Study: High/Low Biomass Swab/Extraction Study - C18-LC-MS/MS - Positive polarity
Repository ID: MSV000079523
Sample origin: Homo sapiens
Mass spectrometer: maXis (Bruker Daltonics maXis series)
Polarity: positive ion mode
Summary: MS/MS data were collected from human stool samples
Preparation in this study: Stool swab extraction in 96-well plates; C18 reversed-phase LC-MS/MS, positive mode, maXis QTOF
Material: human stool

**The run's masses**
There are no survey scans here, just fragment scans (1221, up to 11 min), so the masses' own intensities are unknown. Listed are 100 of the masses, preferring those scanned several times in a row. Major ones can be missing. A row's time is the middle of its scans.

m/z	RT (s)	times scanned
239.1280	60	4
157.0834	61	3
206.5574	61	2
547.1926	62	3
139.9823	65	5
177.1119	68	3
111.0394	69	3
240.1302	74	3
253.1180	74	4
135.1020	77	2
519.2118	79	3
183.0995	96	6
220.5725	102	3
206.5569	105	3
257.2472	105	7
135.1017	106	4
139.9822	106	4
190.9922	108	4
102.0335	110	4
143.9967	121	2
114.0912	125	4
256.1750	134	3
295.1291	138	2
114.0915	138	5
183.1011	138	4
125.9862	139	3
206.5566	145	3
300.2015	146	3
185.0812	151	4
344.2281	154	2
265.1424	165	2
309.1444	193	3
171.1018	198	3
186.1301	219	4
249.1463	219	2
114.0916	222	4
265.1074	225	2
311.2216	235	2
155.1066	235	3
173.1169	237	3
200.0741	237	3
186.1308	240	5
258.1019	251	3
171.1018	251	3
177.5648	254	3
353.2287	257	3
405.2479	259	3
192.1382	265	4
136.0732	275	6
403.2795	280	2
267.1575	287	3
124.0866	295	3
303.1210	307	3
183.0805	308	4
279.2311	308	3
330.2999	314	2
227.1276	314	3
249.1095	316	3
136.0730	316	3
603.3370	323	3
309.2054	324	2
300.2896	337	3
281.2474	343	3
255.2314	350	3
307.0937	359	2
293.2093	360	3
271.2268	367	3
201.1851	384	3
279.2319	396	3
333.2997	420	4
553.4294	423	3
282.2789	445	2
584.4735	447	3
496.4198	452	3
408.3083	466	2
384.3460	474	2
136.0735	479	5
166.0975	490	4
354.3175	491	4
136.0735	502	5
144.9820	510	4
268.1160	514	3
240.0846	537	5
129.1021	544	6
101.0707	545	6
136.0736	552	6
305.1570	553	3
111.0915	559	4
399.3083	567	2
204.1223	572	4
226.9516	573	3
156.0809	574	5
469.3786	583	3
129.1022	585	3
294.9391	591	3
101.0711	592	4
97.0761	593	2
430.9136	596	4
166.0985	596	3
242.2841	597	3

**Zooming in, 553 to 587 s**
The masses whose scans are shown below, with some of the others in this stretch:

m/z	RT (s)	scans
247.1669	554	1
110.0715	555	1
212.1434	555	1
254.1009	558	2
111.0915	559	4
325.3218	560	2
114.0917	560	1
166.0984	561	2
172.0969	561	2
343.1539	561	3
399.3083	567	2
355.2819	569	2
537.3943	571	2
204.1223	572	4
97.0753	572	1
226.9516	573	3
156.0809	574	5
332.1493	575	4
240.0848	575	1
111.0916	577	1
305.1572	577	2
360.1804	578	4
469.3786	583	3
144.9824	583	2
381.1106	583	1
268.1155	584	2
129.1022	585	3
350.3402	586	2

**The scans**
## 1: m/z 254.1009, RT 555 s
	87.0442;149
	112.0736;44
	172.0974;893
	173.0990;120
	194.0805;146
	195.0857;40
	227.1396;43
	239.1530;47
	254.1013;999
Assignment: [M+Na]+ of C10H17NO5; best candidate, uncertain: 2-[acetyl(2-acetyloxyethyl)amino]ethyl acetate, CC(=O)OCCN(CCOC(C)=O)C(C)=O. Likely class: Carboxylic acids and derivatives. This scan alone may not settle the call.
Peak formulas, by exact mass: 87.0442: C4H7O2+ loss of C6H10NNaO3; 112.0736: C4H11NNaO+ loss of C6H6O4; 172.0974: C8H14NO3+ loss of C2H3NaO2; 254.1013: C10H17NNaO5+ (precursor)
Chance of each structure for C10H17NO5 [M+Na]+: 2-[acetyl(2-acetyloxyethyl)amino]ethyl acetate, CC(=O)OCCN(CCOC(C)=O)C(C)=O 0.54; none of these 0.46

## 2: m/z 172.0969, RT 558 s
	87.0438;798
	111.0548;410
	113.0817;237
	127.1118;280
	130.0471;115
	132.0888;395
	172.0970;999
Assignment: Tentative composition C8H14NO3+. This scan alone may not settle the call.

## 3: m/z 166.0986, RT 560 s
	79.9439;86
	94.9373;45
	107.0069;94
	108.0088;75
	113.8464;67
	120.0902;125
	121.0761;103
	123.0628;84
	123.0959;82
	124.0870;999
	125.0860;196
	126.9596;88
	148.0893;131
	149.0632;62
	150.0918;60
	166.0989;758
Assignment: Ion C8H12N3O+, likely [M+H]+ of C8H11N3O; structure open. This scan alone may not settle the call.
Peak formulas, by exact mass: 121.0761: C7H9N2+ loss of CH3NO; 124.0870: C6H10N3+ loss of C2H2O; 166.0989: C8H12N3O+ (precursor)

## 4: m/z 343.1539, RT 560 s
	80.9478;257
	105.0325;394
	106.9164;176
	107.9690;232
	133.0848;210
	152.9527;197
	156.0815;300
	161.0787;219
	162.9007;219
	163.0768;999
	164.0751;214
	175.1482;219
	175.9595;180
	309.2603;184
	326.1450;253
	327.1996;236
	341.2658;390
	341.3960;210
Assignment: Tentative composition C20H23O5+. Much of the strong signal is not assigned to this ion.

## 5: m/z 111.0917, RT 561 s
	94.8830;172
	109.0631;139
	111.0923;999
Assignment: Tentative composition C6H11N2+. This scan alone may not settle the call.

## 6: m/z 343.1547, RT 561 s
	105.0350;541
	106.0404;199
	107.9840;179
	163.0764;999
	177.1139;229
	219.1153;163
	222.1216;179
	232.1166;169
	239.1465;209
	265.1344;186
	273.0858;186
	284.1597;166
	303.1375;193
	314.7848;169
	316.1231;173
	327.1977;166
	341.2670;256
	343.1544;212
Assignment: Tentatively Di(propylene glycol) dibenzoate, CC(COCC(C)OC(=O)c1ccccc1)OC(=O)c1ccccc1 or a related isomer (C20H22O5, [M+H]+).

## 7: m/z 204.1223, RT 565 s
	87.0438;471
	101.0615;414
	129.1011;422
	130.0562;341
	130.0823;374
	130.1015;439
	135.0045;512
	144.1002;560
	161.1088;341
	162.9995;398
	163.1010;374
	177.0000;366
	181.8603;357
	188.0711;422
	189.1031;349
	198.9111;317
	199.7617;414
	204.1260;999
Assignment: Losses from the precursor: C2H4O2 to 144.1002. Low-mass fragments fit 87.0438 C4H7O2+.

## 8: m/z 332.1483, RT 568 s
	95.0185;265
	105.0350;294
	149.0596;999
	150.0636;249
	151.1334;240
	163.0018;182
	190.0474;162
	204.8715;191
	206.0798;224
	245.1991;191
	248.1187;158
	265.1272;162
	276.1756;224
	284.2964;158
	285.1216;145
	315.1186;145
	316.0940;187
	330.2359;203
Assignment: Tentative composition C18H22NO5+. This scan alone may not settle the call.

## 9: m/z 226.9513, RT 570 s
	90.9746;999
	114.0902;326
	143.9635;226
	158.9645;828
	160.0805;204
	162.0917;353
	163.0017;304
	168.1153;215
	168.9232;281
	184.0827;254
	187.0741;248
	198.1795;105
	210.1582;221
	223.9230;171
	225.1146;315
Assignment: Likely salt cluster ion. This scan alone may not settle the call.

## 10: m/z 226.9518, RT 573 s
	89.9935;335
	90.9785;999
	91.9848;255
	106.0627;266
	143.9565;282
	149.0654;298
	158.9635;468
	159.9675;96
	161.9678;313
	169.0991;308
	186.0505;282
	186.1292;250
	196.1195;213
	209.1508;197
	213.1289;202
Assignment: Likely salt cluster ion. This scan alone may not settle the call.

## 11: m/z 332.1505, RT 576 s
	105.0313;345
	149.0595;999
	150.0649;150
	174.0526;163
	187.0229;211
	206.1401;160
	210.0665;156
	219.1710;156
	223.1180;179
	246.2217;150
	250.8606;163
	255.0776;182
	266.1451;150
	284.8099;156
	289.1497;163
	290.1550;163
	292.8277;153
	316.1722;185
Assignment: Tentative composition C18H22NO5+. Much of the strong signal is not assigned to this ion.

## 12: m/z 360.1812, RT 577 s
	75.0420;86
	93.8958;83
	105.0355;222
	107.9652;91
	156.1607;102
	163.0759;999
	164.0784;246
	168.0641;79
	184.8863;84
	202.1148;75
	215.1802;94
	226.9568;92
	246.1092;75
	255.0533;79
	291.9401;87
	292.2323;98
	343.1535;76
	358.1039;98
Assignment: Tentative composition C20H26NO5+.
Peak formulas, by exact mass: 163.0759: C10H11O2+ loss of C10H15NO3; 168.0641: C8H10NO3+ loss of C12H16O2; 215.1802: C16H23+ loss of C4H3NO5; 343.1535: C20H23O5+ loss of NH3

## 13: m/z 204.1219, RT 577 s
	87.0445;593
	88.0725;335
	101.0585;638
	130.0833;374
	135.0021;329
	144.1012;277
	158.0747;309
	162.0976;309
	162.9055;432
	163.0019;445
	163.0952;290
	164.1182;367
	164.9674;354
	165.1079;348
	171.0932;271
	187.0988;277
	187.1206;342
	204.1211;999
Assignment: Tentative composition C9H18NO4+. This scan alone may not settle the call.

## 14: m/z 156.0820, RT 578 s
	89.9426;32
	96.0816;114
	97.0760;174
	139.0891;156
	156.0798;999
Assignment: Tentative composition C11H10N+. This scan alone may not settle the call.

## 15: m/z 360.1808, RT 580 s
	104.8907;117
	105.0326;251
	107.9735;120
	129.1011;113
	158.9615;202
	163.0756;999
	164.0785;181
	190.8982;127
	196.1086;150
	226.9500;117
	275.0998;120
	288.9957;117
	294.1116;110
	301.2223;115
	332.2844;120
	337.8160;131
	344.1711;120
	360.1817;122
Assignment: Tentative composition C20H26NO5+.

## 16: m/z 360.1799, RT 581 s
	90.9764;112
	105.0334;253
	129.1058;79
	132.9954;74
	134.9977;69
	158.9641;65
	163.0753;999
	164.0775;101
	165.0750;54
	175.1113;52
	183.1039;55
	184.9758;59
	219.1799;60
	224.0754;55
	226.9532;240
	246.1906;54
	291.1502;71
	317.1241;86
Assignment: Ion formula C20H26NO5+; adduct and structure open. This scan alone may not settle the call.
Peak formulas, by exact mass: 105.0334: C7H5O+; 163.0753: C10H11O2+ loss of C10H15NO3; 165.0750: C6H13O5+ loss of C14H13N; 175.1113: C12H15O+ loss of C8H11NO4

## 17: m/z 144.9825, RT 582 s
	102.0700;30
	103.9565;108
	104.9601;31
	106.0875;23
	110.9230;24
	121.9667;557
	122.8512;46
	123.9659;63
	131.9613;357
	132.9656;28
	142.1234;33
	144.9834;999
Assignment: Likely inorganic or metal-containing ion.

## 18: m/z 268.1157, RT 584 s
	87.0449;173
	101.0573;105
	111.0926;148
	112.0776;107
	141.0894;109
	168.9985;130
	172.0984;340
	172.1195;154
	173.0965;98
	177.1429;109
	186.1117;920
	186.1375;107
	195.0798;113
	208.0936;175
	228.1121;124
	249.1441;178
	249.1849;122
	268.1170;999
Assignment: Ion C11H19NNaO5+, likely [M+Na]+ of C11H19NO5; structure open. Likely class: Carboxylic acids and derivatives. This scan alone may not settle the call.
Peak formulas, by exact mass: 87.0449: C4H7O2+ loss of C7H12NNaO3; 141.0894: C6H14NaO2+ loss of C5H5NO3; 172.0984: C8H14NO3+ loss of C3H5NaO2; 208.0936: C9H15NNaO3+ loss of C2H4O2; 268.1170: C11H19NNaO5+ (precursor)
Chance of each structure for C11H19NO5 [M+Na]+: CCC(=O)OCCN(CCOC(C)=O)C(C)=O (in silico) 0.09; 2-[formyl(2-propanoyloxyethyl)amino]ethyl propanoate, CCC(=O)OCCN(C=O)CCOC(=O)CC 0.08; none of these 0.83

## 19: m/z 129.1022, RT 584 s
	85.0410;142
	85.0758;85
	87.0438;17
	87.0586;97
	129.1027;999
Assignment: Ion C6H13N2O+, likely [M+H]+ of C6H12N2O; structure open.
Peak formulas, by exact mass: 85.0410: C3H5N2O+ loss of C3H8; 85.0758: C4H9N2+ loss of C2H4O; 129.1027: C6H13N2O+ (precursor)
Chance of each structure for C6H12N2O [M+H]+: C=CCNNCC1CO1 (in silico) 0.07; 2-methyl-3-propan-2-yl-2H-1,3,4-oxadiazole, CC(C)N1N=COC1C 0.04; none of these 0.89

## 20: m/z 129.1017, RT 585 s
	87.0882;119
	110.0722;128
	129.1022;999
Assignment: Ion formula C6H13N2O+; adduct and structure open. This scan alone may not settle the call.

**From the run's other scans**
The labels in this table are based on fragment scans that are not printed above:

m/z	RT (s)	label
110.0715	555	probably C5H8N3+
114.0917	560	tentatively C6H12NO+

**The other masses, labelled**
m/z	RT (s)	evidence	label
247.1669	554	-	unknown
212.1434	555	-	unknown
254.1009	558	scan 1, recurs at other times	tentatively 2-[acetyl(2-acetyloxyethyl)amino]ethyl acetate, C10H17NO5 [M+Na]+, usually a lab contaminant (perhaps background, or a peak's tail)
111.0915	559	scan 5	tentatively C6H11N2+
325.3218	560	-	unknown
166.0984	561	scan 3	probably C8H11N3O [M+H]+
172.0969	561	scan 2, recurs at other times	tentatively C8H14NO3+ (perhaps background, or a peak's tail)
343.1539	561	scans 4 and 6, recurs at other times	tentatively Di(propylene glycol) dibenzoate or an isomer, C20H22O5 [M+H]+, usually a lab contaminant (perhaps background, or a peak's tail)
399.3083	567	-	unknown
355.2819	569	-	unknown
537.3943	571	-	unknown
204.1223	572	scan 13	tentatively C9H18NO4+
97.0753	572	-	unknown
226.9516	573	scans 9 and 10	probably a salt cluster ion
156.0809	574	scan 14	tentatively C11H10N+
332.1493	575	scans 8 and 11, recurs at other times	tentatively C18H22NO5+ (perhaps background, or a peak's tail)
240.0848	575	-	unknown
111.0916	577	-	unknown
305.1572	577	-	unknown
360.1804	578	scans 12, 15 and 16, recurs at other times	tentatively C20H26NO5+ (perhaps background, or a peak's tail)
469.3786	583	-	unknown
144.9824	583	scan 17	probably an inorganic or metal-containing ion
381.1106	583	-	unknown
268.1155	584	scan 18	probably C11H19NO5 [M+Na]+
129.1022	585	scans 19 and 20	probably C6H12N2O [M+H]+
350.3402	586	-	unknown